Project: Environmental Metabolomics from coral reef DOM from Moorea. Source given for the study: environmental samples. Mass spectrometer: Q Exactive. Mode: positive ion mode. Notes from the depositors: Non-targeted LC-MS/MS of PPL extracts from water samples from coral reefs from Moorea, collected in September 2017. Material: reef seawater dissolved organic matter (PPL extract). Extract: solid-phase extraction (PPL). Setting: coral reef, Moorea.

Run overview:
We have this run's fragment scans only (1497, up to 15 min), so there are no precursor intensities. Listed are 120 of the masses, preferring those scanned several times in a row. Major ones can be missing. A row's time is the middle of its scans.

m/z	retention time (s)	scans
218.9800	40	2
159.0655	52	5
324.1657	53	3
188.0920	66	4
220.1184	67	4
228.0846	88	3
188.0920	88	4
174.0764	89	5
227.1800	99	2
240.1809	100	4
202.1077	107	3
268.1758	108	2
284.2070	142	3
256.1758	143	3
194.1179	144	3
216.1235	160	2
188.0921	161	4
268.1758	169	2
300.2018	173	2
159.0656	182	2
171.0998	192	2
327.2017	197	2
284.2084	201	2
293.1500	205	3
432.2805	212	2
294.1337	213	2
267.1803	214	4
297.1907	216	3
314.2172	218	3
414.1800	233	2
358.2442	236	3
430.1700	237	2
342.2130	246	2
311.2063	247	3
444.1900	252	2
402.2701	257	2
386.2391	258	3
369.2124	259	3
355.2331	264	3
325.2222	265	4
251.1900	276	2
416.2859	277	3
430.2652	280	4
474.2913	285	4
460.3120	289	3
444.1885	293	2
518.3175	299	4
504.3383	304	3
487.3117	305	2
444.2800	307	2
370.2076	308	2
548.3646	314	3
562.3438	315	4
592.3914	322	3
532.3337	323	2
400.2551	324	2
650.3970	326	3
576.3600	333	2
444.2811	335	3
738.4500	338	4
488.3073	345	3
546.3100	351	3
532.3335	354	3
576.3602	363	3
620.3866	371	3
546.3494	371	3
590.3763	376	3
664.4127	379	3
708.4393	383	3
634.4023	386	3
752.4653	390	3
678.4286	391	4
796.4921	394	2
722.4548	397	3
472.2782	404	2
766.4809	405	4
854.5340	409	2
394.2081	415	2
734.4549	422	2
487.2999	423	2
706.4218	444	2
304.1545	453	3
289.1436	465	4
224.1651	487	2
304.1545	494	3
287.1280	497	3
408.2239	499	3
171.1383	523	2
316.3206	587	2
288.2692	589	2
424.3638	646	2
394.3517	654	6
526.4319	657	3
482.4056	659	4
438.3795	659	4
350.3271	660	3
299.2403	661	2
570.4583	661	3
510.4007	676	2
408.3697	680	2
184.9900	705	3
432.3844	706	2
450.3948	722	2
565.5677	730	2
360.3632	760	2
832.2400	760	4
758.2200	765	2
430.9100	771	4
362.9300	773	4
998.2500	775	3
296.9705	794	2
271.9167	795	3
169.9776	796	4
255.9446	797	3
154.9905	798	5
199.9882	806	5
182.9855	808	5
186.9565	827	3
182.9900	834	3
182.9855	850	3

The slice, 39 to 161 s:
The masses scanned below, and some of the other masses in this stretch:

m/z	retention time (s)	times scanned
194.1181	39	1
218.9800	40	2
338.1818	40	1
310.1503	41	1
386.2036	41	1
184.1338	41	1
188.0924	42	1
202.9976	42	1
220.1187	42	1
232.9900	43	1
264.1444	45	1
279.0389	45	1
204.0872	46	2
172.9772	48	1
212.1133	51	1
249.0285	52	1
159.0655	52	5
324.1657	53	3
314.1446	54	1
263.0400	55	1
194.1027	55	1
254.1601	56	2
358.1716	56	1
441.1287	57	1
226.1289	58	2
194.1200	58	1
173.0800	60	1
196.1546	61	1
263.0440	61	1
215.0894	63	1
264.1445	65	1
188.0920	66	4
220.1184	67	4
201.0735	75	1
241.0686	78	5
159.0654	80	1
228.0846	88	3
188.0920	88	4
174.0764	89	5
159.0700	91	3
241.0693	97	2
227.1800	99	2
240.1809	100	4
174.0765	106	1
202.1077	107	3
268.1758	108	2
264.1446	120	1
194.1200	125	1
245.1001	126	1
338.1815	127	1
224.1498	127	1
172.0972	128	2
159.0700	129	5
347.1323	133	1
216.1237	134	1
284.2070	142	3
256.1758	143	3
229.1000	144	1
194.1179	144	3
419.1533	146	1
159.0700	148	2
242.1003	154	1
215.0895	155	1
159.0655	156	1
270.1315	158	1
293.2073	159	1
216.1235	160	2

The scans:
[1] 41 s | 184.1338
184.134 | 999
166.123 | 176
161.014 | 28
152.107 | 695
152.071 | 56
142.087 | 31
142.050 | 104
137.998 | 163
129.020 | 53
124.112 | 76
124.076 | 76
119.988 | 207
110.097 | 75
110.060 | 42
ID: C10H18NO2+; most likely C10H17NO2 as [M+H]+. No structure assigned. Confidence 0.83.

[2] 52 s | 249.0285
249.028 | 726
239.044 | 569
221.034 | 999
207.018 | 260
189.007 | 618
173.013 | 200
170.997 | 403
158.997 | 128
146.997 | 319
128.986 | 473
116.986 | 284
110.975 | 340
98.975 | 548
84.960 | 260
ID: Likely calcium adduct ion: CaC7H13O7+. Confidence 0.84.

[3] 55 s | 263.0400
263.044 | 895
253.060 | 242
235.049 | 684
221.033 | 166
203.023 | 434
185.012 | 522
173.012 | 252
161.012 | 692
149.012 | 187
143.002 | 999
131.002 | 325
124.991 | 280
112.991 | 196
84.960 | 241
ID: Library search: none. Formula: undetermined.

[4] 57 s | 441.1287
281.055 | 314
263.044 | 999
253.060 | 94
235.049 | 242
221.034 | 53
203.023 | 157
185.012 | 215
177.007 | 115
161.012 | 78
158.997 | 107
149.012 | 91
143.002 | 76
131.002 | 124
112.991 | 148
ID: Likely metal adduct ion. Confidence 0.80.

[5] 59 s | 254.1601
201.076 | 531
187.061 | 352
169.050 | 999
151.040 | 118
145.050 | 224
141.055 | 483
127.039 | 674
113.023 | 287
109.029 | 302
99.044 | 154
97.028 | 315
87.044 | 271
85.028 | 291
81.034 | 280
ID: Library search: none. Formula: undetermined.

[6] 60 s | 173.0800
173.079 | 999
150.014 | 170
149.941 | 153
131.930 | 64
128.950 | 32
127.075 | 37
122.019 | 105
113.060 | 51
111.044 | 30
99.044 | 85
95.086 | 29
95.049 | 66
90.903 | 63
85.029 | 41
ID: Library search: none. Formula: undetermined. Mass differences fit CH2O2 to 127.075, C2H4O2 to 113.060. Small ions: 127.075 C7H11O2+, 113.060 C6H9O2+, 99.044 C5H7O2+, 95.049 C6H7O+, 85.029 C4H5O2+.

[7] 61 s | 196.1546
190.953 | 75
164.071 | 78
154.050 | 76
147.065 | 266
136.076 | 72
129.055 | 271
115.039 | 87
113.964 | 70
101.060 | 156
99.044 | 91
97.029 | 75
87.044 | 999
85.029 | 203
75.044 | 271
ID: C8H22NO4+; most likely C8H18O4 as [M+NH4]+. No structure assigned. Confidence 0.83.

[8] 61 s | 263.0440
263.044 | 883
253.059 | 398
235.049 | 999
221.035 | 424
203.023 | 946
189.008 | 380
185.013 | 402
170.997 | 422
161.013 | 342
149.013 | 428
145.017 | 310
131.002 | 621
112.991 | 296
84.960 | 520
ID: Likely metal adduct ion. Confidence 0.86.

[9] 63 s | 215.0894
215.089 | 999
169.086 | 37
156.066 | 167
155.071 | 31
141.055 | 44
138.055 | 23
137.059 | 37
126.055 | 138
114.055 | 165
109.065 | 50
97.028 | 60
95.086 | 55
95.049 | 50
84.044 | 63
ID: Tentative composition C8H16NaO5+. This scan alone may not settle the call.

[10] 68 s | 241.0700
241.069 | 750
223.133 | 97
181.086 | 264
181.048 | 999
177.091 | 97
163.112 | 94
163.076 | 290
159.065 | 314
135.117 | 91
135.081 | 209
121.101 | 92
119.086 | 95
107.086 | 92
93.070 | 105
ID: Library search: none. Formula: undetermined. Mass differences fit C2H4O2 to 181.048. Small ions: 159.065 C7H11O4+, 135.081 C9H11O+, 107.086 C8H11+, 93.070 C7H9+.

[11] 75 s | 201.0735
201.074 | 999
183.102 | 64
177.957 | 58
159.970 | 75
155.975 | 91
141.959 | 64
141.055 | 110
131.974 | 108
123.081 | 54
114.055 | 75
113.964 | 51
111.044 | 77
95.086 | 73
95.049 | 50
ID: Tentative composition C7H14NaO5+. This scan alone may not settle the call.

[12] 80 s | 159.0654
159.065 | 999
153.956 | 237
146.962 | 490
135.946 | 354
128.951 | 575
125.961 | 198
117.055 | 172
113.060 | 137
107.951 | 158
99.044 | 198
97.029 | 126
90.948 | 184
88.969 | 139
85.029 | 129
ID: Likely inorganic or metal-containing ion. Confidence 0.80.

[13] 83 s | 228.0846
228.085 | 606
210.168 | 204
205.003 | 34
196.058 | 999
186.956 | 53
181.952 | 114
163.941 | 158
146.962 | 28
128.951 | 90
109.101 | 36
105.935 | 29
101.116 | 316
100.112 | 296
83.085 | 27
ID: C8H15NNaO5+; most likely C8H15NO5 as [M+Na]+. No structure assigned. Confidence 0.73.
Chance of each structure for C8H15NO5 [M+Na]+: COC1OC(CO)C(O)C1NC(C)=O: 5% | N-(4,5-dihydroxy-6-methoxyoxan-3-yl)acetamide, COC1OCC(NC(C)=O)C(O)C1O: 5% | not listed: 90%

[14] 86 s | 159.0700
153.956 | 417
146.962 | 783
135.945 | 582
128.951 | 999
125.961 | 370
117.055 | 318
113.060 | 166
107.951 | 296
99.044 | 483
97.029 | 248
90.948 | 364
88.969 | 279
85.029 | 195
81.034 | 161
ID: Likely inorganic or metal-containing ion. This scan alone may not settle the call. Confidence 0.78.

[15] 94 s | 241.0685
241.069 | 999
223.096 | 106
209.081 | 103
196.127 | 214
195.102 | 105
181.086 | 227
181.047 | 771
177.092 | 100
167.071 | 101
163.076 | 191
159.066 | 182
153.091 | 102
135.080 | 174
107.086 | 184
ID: Tentatively triacetin, CC(=O)OCC(COC(C)=O)OC(C)=O or a related isomer (C9H14O6, [M+Na]+). Confidence 0.61.

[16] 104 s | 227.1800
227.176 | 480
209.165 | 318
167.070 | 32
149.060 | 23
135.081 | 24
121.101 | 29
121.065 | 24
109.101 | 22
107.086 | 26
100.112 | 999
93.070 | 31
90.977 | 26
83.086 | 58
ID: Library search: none. Formula: undetermined. Small ions: 83.086 C6H11+.

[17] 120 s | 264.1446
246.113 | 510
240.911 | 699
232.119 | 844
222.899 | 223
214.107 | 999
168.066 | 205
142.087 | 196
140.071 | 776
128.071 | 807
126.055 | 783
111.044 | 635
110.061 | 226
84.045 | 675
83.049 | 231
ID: C11H22NO6+; most likely C11H21NO6 as [M+H]+. No structure assigned. Confidence 0.82.

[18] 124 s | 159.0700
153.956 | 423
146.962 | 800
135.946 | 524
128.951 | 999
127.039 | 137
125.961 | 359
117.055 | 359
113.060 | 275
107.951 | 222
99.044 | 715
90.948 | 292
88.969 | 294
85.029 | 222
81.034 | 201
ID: Likely inorganic or metal-containing ion. This scan alone may not settle the call. Confidence 0.78.

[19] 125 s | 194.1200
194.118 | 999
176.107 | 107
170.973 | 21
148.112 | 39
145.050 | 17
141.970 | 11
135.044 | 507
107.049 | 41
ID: C11H16NO2+; most likely C11H15NO2 as [M+H]+. No structure assigned. Confidence 0.82.

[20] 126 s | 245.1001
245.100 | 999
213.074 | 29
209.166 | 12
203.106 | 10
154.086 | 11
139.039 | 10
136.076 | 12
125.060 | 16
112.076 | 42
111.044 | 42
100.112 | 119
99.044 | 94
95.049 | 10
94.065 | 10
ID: Ion formula C9H18NaO6+; adduct and structure open. Another ion of the same compound would help confirm this.

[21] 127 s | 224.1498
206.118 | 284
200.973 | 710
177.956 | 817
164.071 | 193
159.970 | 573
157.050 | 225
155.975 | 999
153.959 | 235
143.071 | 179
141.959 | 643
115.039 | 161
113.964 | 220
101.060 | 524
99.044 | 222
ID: Likely inorganic or metal-containing ion. This scan alone may not settle the call. Confidence 0.78.

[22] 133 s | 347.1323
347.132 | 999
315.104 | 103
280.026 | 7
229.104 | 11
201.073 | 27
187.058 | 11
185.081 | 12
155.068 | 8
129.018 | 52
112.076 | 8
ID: Assigned product ions: 201.073 C7H14NaO5+, 185.081 C9H13O4+, 129.018 C5H5O4+. Tentative composition C13H24NaO9+. Confidence 0.81.

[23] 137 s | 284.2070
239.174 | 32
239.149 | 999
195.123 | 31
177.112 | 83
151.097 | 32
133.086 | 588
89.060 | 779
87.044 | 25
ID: [M+NH4]+ of C12H26O6; best candidate, uncertain: 3,6,9,12,15-Pentaoxaheptadecan-1-ol, CCOCCOCCOCCOCCOCCO. Confidence 0.55. Likely class: Organooxygen compounds.
Chance of each structure for C12H26O6 [M+NH4]+: 3,6,9,12,15-Pentaoxaheptadecan-1-ol, CCOCCOCCOCCOCCOCCO: 55% | not listed: 45%

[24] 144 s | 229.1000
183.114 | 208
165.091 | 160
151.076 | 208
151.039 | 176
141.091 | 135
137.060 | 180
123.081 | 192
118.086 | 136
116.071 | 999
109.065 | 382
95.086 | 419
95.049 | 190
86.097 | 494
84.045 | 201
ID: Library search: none. Formula: undetermined. Small ions: 116.071 C5H10NO2+, 109.065 C7H9O+, 95.086 C7H11+, 86.097 C5H12N+, 84.045 C4H6NO+.

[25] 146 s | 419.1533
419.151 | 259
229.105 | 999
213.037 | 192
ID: C16H28NaO11+; most likely C16H28O11 as [M+Na]+. No structure assigned. Confidence 0.80.

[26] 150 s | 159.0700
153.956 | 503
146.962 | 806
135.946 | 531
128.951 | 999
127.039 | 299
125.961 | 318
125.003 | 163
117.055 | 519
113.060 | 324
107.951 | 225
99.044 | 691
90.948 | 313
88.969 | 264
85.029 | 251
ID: Likely inorganic or metal-containing ion. This scan alone may not settle the call. Confidence 0.78.

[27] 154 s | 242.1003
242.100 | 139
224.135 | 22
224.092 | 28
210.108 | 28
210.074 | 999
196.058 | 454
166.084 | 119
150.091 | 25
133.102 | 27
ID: Tentative composition C9H17NNaO5+. Confidence 0.66.

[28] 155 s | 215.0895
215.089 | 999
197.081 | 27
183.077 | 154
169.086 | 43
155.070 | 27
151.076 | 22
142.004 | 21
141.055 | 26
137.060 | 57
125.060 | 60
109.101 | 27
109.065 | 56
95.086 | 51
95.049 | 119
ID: Tentative composition C8H16NaO5+. This scan alone may not settle the call. Confidence 0.86.

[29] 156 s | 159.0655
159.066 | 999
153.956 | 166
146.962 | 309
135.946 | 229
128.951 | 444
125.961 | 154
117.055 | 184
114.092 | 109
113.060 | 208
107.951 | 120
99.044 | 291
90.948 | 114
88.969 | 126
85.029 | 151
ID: C7H11O4+; most likely C7H10O4 as [M+H]+. No structure assigned.

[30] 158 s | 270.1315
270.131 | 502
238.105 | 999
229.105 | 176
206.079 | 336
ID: Tentative composition C11H21NNaO5+. Confidence 0.62.

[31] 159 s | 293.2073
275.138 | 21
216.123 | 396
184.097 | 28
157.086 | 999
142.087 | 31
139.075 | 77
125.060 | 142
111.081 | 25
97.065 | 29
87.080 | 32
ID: Tentative composition C13H29N2O5+. Another ion of the same compound would help confirm this. Confidence 0.55.

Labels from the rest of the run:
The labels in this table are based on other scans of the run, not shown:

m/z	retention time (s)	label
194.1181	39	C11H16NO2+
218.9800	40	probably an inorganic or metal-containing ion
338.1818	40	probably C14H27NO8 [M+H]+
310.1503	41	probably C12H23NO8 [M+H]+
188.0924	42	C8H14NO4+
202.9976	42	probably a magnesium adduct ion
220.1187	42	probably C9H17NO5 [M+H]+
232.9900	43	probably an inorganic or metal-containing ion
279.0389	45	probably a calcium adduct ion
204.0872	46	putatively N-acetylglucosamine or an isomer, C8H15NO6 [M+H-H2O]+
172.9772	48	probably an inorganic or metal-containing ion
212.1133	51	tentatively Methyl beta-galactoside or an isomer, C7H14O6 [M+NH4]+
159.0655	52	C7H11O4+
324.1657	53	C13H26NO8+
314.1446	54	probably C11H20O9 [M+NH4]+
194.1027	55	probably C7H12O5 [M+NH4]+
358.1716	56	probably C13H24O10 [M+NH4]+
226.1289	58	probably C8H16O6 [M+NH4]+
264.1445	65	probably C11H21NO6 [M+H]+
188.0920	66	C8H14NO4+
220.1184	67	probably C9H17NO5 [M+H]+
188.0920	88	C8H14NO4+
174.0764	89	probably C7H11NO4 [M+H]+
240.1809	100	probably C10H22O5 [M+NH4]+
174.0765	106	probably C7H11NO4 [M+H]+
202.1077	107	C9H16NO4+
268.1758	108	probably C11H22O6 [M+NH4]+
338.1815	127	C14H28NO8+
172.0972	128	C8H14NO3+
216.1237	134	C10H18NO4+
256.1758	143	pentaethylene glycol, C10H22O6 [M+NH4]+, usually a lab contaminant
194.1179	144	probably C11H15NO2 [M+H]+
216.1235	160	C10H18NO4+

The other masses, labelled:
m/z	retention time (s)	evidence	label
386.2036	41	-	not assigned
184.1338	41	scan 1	probably C10H17NO2 [M+H]+
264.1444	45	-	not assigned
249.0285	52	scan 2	probably a calcium adduct ion
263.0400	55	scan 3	not assigned
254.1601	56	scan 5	not assigned
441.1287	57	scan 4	probably a metal adduct ion
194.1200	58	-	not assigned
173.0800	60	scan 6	not assigned
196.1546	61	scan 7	probably C8H18O4 [M+NH4]+
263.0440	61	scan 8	probably a metal adduct ion
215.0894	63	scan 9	tentatively C8H16NaO5+
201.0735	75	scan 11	tentatively C7H14NaO5+
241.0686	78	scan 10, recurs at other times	not assigned (perhaps background, or a peak's tail)
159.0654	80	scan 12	probably an inorganic or metal-containing ion
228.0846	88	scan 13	probably C8H15NO5 [M+Na]+
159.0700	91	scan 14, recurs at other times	probably an inorganic or metal-containing ion (perhaps background, or a peak's tail)
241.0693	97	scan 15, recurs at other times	tentatively triacetin or an isomer, C9H14O6 [M+Na]+ (perhaps background, or a peak's tail)
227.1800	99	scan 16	not assigned
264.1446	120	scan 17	probably C11H21NO6 [M+H]+
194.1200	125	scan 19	probably C11H15NO2 [M+H]+
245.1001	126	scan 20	probably C9H18NaO6+
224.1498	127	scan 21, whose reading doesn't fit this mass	not assigned
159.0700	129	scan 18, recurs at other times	probably an inorganic or metal-containing ion (perhaps background, or a peak's tail)
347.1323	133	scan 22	tentatively C13H24NaO9+
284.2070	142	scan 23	tentatively 3,6,9,12,15-Pentaoxaheptadecan-1-ol, C12H26O6 [M+NH4]+, usually a lab contaminant
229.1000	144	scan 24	not assigned
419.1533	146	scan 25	probably C16H28O11 [M+Na]+
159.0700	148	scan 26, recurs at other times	probably an inorganic or metal-containing ion (perhaps background, or a peak's tail)
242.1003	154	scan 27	tentatively C9H17NNaO5+
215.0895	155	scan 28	tentatively C8H16NaO5+
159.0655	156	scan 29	probably C7H10O4 [M+H]+
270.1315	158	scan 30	tentatively C11H21NNaO5+
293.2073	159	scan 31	tentatively C13H29N2O5+